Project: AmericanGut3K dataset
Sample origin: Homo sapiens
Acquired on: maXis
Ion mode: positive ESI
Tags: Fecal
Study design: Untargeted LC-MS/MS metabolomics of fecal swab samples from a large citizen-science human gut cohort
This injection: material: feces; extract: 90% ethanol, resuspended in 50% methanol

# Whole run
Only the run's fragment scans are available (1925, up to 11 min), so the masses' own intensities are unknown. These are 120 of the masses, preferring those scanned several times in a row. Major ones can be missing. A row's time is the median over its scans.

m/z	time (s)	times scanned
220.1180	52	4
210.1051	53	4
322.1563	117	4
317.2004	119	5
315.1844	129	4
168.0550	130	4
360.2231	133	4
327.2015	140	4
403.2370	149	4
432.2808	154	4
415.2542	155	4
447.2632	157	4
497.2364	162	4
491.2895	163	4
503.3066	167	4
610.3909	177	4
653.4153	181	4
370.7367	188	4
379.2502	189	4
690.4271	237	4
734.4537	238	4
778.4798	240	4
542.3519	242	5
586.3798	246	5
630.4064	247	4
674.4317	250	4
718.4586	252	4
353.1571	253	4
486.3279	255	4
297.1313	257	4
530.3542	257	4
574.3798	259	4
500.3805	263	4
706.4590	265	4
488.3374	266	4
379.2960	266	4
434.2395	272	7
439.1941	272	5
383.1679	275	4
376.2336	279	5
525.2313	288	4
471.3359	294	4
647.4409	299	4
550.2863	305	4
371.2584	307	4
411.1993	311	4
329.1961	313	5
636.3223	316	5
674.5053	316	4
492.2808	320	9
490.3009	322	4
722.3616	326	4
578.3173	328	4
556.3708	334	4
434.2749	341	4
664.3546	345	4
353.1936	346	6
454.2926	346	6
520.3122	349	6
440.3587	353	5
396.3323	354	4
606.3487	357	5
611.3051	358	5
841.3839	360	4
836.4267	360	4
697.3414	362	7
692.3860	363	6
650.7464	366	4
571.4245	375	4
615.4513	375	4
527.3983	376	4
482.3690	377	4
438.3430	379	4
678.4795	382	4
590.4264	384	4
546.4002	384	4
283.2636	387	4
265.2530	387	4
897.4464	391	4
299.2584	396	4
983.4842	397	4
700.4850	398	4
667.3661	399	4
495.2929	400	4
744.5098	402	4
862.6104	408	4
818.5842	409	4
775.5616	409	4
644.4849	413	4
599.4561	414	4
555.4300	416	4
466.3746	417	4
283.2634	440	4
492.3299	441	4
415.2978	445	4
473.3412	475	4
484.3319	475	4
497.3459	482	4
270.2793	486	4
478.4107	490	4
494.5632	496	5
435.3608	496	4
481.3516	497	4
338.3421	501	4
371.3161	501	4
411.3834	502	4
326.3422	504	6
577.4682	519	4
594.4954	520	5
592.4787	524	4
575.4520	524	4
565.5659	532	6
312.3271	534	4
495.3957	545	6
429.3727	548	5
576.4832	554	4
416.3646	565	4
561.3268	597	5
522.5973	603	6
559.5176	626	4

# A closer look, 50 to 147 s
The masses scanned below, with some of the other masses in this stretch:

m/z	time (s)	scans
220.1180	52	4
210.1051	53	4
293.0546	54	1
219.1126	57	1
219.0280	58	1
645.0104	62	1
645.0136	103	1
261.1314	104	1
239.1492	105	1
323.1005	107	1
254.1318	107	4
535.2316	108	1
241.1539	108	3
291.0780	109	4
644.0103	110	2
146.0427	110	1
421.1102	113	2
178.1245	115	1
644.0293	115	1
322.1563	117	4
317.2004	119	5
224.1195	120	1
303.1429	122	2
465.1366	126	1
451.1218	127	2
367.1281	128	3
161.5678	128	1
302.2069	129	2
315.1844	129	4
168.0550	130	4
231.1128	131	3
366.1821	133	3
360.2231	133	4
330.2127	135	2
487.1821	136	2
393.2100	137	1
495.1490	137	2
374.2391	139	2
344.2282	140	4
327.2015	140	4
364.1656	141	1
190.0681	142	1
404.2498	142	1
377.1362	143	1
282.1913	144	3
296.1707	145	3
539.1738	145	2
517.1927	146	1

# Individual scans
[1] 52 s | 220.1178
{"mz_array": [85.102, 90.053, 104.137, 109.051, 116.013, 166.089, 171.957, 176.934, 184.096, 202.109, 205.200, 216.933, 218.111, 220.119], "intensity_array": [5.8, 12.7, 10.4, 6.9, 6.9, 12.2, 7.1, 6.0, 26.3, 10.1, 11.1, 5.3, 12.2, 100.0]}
C9H18NO5+; most likely C9H17NO5 as [M+H]+. No structure assigned.

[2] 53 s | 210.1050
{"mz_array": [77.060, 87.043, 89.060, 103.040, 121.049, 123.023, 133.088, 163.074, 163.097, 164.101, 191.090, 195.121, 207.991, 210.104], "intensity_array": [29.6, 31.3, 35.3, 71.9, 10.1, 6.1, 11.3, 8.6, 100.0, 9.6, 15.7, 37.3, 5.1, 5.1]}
Formula: undetermined. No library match.

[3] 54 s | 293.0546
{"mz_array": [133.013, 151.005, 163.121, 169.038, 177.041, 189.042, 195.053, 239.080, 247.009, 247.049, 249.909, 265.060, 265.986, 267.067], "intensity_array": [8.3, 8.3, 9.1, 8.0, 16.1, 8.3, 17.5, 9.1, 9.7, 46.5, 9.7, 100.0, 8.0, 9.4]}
Best ion formula, uncertain: C16H9N2O4+. This scan alone may not settle the call.
Peak formulas, by exact mass: 265.060 C15H9N2O3+

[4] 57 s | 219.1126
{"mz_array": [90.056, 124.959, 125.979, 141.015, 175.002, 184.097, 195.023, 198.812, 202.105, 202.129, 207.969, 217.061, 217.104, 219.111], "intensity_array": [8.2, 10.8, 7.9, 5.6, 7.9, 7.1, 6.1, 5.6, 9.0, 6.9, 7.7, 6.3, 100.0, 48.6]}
Best ion formula, uncertain: C12H15N2O2+. This scan alone may not settle the call.

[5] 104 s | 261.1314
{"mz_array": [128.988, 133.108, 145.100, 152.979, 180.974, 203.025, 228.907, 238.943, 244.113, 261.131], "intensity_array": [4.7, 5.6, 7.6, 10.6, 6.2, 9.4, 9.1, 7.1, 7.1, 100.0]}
Best ion formula, uncertain: C10H22NaO6+. This ion alone may not settle the call.

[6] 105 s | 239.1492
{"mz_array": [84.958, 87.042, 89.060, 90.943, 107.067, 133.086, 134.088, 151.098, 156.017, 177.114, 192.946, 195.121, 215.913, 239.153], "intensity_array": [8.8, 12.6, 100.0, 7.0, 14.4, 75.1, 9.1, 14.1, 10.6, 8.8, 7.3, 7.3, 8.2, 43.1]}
[M+H]+ of C10H22O6, probably pentaethylene glycol, OCCOCCOCCOCCOCCO.
Peak formulas, by exact mass: 195.121 C8H19O5+ | 89.060 C4H9O2+ from *CCOCCO
Candidates for C10H22O6 [M+H]+, with the chance of each: pentaethylene glycol, OCCOCCOCCOCCOCCO, p=0.82 | not listed, p=0.18

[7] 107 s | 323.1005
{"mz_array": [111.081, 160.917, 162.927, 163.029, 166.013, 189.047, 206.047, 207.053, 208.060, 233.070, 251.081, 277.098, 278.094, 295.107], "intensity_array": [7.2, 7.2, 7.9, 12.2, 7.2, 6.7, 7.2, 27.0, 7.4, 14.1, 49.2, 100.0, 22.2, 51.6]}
Best ion formula, uncertain: C18H15N2O4+. This scan alone may not settle the call.
Peak formulas, by exact mass: 295.107 C17H15N2O3+ | 251.081 C15H11N2O2+ | 233.070 C15H9N2O+ | 208.060 C10H10NO4+ | 207.053 C10H9NO4+• | 166.013 C7H4NO4+

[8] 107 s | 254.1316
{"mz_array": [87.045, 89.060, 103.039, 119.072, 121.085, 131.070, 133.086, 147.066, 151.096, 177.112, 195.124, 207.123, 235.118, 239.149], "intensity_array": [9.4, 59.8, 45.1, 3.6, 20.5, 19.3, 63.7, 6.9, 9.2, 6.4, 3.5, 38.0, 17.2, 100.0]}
Formula: undetermined. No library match.

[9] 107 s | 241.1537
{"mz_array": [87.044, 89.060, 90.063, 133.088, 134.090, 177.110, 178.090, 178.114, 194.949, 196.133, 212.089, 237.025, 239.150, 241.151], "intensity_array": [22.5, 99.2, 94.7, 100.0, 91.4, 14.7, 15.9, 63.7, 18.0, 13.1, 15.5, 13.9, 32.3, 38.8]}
Best ion formula, uncertain: C12H21N2O3+. This scan alone may not settle the call.

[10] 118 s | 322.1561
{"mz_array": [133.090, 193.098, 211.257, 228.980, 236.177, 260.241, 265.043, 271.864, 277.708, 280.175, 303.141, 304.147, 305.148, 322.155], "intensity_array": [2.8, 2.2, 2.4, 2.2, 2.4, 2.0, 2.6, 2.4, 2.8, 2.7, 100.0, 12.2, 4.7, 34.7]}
Best ion formula, uncertain: C19H20N3O2+. This scan alone may not settle the call.

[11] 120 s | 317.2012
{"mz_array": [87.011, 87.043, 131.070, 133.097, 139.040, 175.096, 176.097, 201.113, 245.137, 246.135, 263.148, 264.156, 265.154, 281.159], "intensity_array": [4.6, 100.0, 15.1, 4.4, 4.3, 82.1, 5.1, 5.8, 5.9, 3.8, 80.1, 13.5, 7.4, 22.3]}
Fragments with one fitting formula: 87.043 C4H7O2+. Formula: undetermined. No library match.

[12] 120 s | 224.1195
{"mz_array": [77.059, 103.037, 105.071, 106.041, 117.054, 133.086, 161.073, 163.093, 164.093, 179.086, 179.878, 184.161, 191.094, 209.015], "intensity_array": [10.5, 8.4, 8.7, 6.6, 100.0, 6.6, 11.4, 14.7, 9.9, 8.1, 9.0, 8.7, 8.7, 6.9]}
Formula: undetermined. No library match.

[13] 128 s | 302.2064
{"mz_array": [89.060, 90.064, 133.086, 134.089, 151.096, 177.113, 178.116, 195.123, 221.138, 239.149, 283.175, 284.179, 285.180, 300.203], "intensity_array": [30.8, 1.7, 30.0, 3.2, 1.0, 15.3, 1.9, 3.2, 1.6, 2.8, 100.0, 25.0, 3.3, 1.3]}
Probably not a sample metabolite as such: magnesium adduct ion, MgC16H31O2Na+.

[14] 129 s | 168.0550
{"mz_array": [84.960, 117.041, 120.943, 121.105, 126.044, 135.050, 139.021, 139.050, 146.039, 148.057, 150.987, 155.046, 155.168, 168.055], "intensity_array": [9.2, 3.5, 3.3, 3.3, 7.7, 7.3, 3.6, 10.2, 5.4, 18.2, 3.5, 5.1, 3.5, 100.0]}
Mass differences fit C2H2O to 126.044. Formula: undetermined. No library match.

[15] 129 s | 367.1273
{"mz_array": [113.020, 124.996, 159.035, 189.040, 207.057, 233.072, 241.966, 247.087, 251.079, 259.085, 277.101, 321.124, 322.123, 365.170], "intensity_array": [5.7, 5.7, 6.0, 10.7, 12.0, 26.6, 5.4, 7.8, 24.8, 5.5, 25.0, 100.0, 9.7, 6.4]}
Best ion formula, uncertain: C20H19N2O5+. This scan alone may not settle the call.
Peak formulas, by exact mass: 321.124 C19H17N2O3+ | 259.085 C17H11N2O+ | 251.079 C15H11N2O2+ | 247.087 C16H11N2O+ | 233.072 C15H9N2O+

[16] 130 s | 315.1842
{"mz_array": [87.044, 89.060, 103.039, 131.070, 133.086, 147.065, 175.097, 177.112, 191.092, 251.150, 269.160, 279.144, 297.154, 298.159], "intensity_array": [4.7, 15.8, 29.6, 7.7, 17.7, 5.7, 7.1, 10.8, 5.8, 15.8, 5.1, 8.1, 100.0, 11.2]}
Probably not a sample metabolite as such: magnesium adduct ion, MgC15H31O3S+.

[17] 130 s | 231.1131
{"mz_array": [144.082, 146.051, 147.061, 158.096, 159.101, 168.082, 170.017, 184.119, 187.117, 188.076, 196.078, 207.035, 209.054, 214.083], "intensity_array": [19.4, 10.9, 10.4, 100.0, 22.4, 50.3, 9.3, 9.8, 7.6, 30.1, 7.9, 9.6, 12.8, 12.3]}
Ion formula C13H15N2O2+; adduct and structure open. This scan alone may not settle the call.

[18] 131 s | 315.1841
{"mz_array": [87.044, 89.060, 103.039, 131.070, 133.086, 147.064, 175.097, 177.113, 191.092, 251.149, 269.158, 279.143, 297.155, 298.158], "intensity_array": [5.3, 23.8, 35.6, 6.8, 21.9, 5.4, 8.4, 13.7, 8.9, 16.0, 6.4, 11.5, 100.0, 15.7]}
Probably not a sample metabolite as such: magnesium adduct ion, MgC15H31O3S+.

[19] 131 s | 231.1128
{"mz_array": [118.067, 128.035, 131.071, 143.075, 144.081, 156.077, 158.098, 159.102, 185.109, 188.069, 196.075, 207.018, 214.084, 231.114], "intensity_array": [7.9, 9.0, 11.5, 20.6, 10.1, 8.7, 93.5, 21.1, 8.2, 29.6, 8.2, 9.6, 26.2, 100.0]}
Ion formula C13H15N2O2+; adduct and structure open. This scan alone may not settle the call.

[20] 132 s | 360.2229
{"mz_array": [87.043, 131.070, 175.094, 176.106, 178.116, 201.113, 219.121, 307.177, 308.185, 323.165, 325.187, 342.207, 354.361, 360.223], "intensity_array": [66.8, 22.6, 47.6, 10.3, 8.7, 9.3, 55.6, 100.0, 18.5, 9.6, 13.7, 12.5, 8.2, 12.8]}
Mass differences fit H2O + NH3 to 325.187. Fragments with one fitting formula: 87.043 C4H7O2+. Formula: undetermined. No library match.

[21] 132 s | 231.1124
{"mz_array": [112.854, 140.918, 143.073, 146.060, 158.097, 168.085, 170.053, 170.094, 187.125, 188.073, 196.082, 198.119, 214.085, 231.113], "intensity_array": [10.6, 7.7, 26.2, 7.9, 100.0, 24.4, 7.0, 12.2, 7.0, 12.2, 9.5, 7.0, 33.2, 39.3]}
[M+H]+ of C13H14N2O2, probably Tetrahydroharman-3-carboxylic acid, CC1NC(C(=O)O)Cc2c1[nH]c1ccccc21. Class: Harmala alkaloids. This scan alone may not settle the call.
Peak formulas, by exact mass: 231.113 precursor | 214.085 C13H12NO2+ | 158.097 C11H12N+ | 146.060 C9H8NO+ | 143.073 C10H9N+•
Candidates for C13H14N2O2 [M+H]+, with the chance of each: Tetrahydroharman-3-carboxylic acid, CC1NC(C(=O)O)Cc2c1[nH]c1ccccc21, p=0.80 | not listed, p=0.20

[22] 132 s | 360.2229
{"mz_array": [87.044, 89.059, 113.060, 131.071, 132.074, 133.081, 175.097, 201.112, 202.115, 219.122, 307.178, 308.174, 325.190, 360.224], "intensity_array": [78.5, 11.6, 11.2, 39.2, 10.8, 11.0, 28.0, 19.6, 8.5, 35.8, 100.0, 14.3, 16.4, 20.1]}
Fragments with one fitting formula: 131.071 C6H11O3+, 113.060 C6H9O2+, 89.059 C4H9O2+, 87.044 C4H7O2+. Formula: undetermined. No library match.

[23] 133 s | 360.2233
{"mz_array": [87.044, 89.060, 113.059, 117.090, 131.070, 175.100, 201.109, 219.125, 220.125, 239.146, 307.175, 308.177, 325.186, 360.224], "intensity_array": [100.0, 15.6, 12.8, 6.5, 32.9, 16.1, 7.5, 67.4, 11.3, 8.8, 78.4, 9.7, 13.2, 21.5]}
Mass differences fit H2O + NH3 to 325.186. Fragments with one fitting formula: 89.060 C4H9O2+, 87.044 C4H7O2+. Possible markers: 89.060 (polyethylene glycol unit). Formula: undetermined. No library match.

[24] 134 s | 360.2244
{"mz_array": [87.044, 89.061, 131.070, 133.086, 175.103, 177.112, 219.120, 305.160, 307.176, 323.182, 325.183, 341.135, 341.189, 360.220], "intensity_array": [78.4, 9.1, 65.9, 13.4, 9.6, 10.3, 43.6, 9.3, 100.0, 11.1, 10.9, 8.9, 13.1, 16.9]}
Fragments with one fitting formula: 87.044 C4H7O2+. Formula: undetermined. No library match.

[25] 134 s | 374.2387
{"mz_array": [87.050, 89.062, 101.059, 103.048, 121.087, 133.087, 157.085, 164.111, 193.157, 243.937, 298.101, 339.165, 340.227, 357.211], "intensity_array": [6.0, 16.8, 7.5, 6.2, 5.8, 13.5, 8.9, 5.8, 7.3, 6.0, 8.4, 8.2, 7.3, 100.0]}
Best ion formula, uncertain: C15H36NO9+. This spectrum alone may not be enough to confirm it.
Peak formulas, by exact mass: 357.211 C15H33O9+ | 157.085 C8H13O3+ | 121.087 C5H13O3+ | 101.059 C5H9O2+

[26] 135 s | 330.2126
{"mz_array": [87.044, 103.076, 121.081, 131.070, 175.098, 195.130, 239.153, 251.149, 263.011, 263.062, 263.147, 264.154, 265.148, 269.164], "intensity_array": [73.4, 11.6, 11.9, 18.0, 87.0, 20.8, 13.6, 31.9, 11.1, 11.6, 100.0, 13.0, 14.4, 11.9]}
Fragments with one fitting formula: 103.076 C5H11O2+, 87.044 C4H7O2+. Formula: undetermined. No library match.

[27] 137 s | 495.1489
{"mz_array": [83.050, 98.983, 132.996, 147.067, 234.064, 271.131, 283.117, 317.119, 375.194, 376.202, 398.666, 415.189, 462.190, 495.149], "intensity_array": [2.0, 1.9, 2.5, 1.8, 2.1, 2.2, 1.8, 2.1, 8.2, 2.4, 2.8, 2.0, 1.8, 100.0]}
Best ion formula, uncertain: C19H28KN4O9+. This ion alone may not settle the call.

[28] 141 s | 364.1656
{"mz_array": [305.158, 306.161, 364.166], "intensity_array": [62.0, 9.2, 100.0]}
Ion formula C21H22N3O3+; adduct and structure open. This scan alone may not settle the call.

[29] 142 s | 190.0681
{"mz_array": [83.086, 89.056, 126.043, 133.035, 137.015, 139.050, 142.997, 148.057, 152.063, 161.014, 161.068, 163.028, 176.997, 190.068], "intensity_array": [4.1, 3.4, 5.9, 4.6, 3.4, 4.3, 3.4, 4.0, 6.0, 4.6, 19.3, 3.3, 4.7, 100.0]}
Mass differences fit C2H2O to 148.057. Formula: undetermined. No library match.

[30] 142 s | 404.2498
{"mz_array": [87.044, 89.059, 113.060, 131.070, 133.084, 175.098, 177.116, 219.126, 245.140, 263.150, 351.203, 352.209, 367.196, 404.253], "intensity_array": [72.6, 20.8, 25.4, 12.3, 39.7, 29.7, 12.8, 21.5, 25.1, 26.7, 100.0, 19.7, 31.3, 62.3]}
Fragments with one fitting formula: 113.060 C6H9O2+, 89.059 C4H9O2+, 87.044 C4H7O2+. Possible markers: 89.059 (polyethylene glycol unit). Formula: undetermined. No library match.

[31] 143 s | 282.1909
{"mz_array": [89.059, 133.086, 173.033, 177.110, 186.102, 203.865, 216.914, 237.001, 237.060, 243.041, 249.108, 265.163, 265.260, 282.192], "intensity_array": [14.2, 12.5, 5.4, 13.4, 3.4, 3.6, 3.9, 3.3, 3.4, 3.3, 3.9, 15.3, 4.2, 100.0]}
Best ion formula, uncertain: C12H28NO6+.

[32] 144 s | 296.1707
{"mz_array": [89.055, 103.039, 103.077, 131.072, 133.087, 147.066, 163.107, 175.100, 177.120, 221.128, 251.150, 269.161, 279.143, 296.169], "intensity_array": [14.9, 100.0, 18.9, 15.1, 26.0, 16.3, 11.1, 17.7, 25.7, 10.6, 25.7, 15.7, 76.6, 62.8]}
Best ion formula, uncertain: C12H26NO7+. This spectrum alone may not be enough to confirm it.
Peak formulas, by exact mass: 296.169 precursor | 279.143 C12H23O7+ | 251.150 C11H23O6+ | 103.039 C4H7O3+

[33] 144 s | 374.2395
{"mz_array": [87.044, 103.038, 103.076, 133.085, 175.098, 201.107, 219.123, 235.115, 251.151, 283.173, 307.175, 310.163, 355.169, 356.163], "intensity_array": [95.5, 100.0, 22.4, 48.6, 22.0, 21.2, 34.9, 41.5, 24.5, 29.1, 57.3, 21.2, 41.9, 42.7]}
Fragments with one fitting formula: 103.076 C5H11O2+, 103.038 C4H7O3+, 87.044 C4H7O2+. Formula: undetermined. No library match.

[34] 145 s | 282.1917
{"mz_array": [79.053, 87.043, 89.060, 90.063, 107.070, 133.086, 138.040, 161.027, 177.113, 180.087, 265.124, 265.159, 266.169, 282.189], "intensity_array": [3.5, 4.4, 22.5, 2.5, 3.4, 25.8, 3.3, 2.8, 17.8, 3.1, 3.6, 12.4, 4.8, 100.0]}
Best ion formula, uncertain: C12H28NO6+. This scan alone may not settle the call.
Peak formulas, by exact mass: 282.189 precursor | 180.087 C6H14NO5+ | 138.040 C3H8NO5+ | 107.070 C4H11O3+ | 89.060 C4H9O2+ | 87.043 C4H7O2+

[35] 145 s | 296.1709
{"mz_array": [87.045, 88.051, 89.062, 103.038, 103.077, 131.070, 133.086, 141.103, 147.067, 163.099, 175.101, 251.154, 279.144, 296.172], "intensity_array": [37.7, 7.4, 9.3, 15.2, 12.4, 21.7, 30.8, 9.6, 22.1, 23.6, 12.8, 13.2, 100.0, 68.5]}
Mass differences fit NH3 to 279.144. Formula candidates: C12H26NO7+, score 0.67. Top candidate: [M+NH4]+ of C12H22O7. Assuming C12H26NO7+: fragments: 279.144 C12H23O7+, 131.070 C6H11O3+, 103.038 C4H7O3+, 87.045 C4H7O2+. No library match.

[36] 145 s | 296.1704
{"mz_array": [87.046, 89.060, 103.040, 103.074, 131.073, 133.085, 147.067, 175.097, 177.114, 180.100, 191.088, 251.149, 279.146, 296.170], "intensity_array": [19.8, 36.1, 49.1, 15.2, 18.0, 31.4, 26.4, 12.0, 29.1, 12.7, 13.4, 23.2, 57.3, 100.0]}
Ion formula C12H26NO7+; adduct and structure open.

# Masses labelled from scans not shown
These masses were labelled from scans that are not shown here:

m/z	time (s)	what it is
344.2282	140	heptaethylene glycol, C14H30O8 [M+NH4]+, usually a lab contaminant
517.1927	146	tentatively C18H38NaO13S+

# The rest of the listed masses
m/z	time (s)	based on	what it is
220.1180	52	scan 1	probably C9H17NO5 [M+H]+
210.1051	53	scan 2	no label
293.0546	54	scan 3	tentatively C16H9N2O4+
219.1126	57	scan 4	tentatively C12H15N2O2+
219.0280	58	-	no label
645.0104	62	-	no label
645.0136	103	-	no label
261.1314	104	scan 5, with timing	probably [M+Na]+ of the molecule that gives 239.1492 (likely pentaethylene glycol), usually a lab contaminant
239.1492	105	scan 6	likely pentaethylene glycol, C10H22O6 [M+H]+, usually a lab contaminant
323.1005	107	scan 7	tentatively C18H15N2O4+
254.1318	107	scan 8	no label
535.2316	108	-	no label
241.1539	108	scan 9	tentatively C12H21N2O3+
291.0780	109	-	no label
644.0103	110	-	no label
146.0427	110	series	probably an ethoxylated polymer, in a series 44.026 Da apart in neutral mass
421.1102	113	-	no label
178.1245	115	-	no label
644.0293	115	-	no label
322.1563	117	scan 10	tentatively C19H20N3O2+
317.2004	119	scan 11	no label
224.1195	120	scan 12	no label
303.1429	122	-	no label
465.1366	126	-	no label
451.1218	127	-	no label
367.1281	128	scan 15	tentatively C20H19N2O5+
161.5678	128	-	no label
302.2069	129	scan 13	probably a magnesium adduct ion
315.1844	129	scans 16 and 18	probably a magnesium adduct ion
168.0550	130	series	probably an ethoxylated polymer, in a series 44.026 Da apart in neutral mass
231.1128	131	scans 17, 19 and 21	likely Tetrahydroharman-3-carboxylic acid, C13H14N2O2 [M+H]+
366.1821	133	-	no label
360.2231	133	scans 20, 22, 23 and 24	no label
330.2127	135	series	probably an ethoxylated polymer, in a series 44.026 Da apart in neutral mass
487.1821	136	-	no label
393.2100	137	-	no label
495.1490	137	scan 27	tentatively C19H28KN4O9+
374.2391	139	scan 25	tentatively C15H36NO9+, in a PEG-type series, so probably a contaminant
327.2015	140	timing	probably [M+H]+ of the molecule that gives 344.2282 (heptaethylene glycol), usually a lab contaminant
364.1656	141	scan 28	probably C21H22N3O3+
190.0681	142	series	probably an ethoxylated polymer, in a series 44.026 Da apart in neutral mass
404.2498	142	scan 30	no label
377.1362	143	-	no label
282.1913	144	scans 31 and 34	tentatively C12H28NO6+
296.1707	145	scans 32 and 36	tentatively C12H26NO7+
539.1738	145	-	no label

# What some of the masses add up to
- At 105 s, 2 masses probably come from one molecule, likely pentaethylene glycol (C10H22O6), usually a lab contaminant: 239.1492 [M+H]+ and 261.1314 [M+Na]+.
- At 140 s, 2 masses probably come from one molecule, heptaethylene glycol (C14H30O8), usually a lab contaminant: 344.2282 [M+NH4]+ and 327.2015 [M+H]+.